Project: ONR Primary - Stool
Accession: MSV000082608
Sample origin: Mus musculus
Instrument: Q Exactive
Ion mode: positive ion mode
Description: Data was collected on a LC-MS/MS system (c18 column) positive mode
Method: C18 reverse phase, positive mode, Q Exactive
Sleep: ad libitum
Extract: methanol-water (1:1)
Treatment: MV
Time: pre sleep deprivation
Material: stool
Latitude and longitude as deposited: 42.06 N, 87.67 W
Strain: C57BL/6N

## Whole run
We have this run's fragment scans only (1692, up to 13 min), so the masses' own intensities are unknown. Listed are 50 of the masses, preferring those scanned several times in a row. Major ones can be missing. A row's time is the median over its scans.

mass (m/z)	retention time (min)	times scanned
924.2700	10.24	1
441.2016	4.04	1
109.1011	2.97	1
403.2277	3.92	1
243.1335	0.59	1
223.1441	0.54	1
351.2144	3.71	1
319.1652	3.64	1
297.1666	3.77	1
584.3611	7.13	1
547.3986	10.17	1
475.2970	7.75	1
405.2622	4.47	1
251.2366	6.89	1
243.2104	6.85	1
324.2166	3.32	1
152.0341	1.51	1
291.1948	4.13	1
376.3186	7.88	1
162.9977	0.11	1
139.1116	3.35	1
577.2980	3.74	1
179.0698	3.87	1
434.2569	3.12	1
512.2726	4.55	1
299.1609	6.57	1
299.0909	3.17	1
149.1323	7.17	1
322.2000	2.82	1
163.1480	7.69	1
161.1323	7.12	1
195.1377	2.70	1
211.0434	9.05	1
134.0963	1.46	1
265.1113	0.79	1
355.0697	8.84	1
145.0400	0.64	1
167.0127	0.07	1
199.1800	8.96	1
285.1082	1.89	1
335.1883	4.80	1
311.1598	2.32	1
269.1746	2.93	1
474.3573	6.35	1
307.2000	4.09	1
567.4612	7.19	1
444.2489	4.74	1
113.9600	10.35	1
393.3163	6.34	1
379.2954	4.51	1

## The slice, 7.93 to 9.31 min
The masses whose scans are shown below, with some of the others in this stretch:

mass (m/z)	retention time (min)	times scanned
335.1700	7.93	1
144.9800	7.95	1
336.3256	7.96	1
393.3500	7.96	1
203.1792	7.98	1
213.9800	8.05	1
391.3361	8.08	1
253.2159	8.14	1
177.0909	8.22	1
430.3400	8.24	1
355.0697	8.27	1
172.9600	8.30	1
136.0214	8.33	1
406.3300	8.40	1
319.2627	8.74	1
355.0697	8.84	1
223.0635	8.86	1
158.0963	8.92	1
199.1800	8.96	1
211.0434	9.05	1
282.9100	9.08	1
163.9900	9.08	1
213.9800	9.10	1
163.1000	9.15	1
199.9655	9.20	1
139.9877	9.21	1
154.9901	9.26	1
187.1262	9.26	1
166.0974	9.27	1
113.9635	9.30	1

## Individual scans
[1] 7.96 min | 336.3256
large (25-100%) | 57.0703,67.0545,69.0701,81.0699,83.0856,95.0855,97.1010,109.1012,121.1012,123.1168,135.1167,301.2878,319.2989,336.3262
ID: Tentatively the lipid FA 22:2 amide (C22H41NO, [M+H]+). (p = 0.61).
Assigned peaks:
  336.3262 = precursor
  319.2989 = C22H39O+ (NH3 lost)
  301.2878 = C22H37+ (H2O + NH3 lost)
  135.1167 = C10H15+
  123.1168 = C9H15+
  121.1012 = C9H13+
  109.1012 = C8H13+
  97.1010 = C7H13+
  95.0855 = C7H11+
  83.0856 = C6H11+
  81.0699 = C6H9+
  69.0701 = C5H9+
  67.0545 = C5H7+
  57.0703 = C4H9+

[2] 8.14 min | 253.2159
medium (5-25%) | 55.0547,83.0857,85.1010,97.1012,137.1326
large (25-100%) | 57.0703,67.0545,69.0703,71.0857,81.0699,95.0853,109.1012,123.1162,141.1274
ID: [M+H-H2O]+ of C16H30O3; a weak lead is 5-Oxohexadecanoic acid, CCCCCCCCCCCC(=O)CCCC(=O)O or something close to it. (p = 0.50). Likely class: Fatty Acyls.
Assigned peaks:
  141.1274 = C9H17O+
  137.1326 = C10H17+
  123.1162 = C9H15+
  109.1012 = C8H13+
  97.1012 = C7H13+
  95.0853 = C7H11+
  85.1010 = C6H13+
  83.0857 = C6H11+
  81.0699 = C6H9+
  71.0857 = C5H11+
  69.0703 = C5H9+
  67.0545 = C5H7+
  57.0703 = C4H9+
  55.0547 = C4H7+
Possible structures for C16H30O3 [M+H-H2O]+ (probability):
  5-Oxohexadecanoic acid, CCCCCCCCCCCC(=O)CCCC(=O)O, p=0.26
  not listed, p=0.74

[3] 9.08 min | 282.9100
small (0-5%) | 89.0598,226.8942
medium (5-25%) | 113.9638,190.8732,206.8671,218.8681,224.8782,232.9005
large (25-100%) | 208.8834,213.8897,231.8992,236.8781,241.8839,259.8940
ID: Likely inorganic or metal-containing ion. (p = 0.80)

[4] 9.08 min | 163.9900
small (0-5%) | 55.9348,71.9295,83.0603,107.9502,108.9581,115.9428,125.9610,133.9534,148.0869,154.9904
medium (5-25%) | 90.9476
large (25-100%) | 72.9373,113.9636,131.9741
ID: Likely inorganic or metal-containing ion. (p = 0.80)

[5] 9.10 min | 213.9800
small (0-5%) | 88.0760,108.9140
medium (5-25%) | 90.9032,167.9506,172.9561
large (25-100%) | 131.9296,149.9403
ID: Likely inorganic or metal-containing ion. (p = 0.80)

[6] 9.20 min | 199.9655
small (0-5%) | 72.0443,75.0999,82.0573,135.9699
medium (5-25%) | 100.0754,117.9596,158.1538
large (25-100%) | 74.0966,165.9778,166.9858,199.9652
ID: [M+H]+ of C7H5NS3; best candidate, uncertain: 2-(disulfanyl)-1,3-benzothiazole, SSc1nc2ccccc2s1. (p = 0.60).
Assigned peaks:
  199.9652 = precursor
  166.9858 = C7H5NS2+•
  165.9778 = C7H4NS2+ (H2S lost)
Possible structures for C7H5NS3 [M+H]+ (probability):
  2-(disulfanyl)-1,3-benzothiazole, SSc1nc2ccccc2s1, p=0.60
  not listed, p=0.40

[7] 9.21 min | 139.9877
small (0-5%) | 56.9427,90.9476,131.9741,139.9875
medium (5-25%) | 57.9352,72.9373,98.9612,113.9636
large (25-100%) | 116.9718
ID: Likely nickel adduct ion: NiC4H6N2+. (p = 0.60)

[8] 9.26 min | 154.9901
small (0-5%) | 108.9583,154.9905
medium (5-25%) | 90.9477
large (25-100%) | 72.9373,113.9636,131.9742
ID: Likely inorganic or metal-containing ion. (p = 0.80)

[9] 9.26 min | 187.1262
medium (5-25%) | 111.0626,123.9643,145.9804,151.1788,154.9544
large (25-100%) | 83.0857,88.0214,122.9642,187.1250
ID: Best ion formula, uncertain: C9H19N2S+. The call may need more than this one scan. (p = 0.71).
Assigned peaks:
  187.1250 = precursor
  88.0214 = C3H6NS+ (C6H13N lost)
  83.0857 = C6H11+
Possible structures for C9H18N2S [M+H]+ (probability):
  3-cyclohexyl-1,1-dimethylthiourea, CN(C)C(=S)NC1CCCCC1, p=0.38
  not listed, p=0.62

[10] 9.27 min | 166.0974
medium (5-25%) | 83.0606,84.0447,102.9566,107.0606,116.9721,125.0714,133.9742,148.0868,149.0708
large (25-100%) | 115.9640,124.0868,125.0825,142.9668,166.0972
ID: Likely formula C8H11N3O ([M+H]+, ion C8H12N3O+). (p = 0.81).
Assigned peaks:
  166.0972 = precursor
  149.0708 = C8H9N2O+ (NH3 lost)
  148.0868 = C8H10N3+ (H2O lost)
  125.0714 = C6H9N2O+ (C2H3N lost)
  124.0868 = C6H10N3+ (C2H2O lost)
  107.0606 = C6H7N2+ (C2H5NO lost)
  84.0447 = C4H6NO+ (C4H6N2 lost)
  83.0606 = C4H7N2+ (C4H5NO lost)

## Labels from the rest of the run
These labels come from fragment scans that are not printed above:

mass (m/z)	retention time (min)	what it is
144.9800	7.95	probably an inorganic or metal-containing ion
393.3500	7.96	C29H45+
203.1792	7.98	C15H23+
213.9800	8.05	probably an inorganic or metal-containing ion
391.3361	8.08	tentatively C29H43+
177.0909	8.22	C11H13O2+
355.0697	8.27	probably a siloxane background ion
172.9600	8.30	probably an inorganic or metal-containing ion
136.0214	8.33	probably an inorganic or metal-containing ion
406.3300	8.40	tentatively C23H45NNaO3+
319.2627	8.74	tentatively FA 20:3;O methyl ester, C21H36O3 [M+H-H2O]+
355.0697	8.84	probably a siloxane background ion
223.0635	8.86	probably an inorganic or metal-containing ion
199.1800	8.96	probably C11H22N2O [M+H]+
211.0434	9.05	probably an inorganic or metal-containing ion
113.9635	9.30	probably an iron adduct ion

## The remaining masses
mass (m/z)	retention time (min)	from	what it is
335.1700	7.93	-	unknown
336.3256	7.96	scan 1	tentatively FA 22:2 amide, C22H41NO [M+H]+, usually a lab contaminant
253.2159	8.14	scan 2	tentatively 5-Oxohexadecanoic acid or an isomer, C16H30O3 [M+H-H2O]+
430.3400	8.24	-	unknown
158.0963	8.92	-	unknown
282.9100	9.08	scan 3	probably an inorganic or metal-containing ion
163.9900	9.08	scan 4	probably an inorganic or metal-containing ion
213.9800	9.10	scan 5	probably an inorganic or metal-containing ion
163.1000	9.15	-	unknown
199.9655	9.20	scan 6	tentatively 2-(disulfanyl)-1,3-benzothiazole, C7H5NS3 [M+H]+, usually a lab contaminant
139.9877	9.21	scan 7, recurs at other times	probably a nickel adduct ion (perhaps background, or a peak's tail)
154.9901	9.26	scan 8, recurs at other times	probably an inorganic or metal-containing ion (perhaps background, or a peak's tail)
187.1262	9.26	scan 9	tentatively C9H19N2S+
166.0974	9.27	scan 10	probably C8H11N3O [M+H]+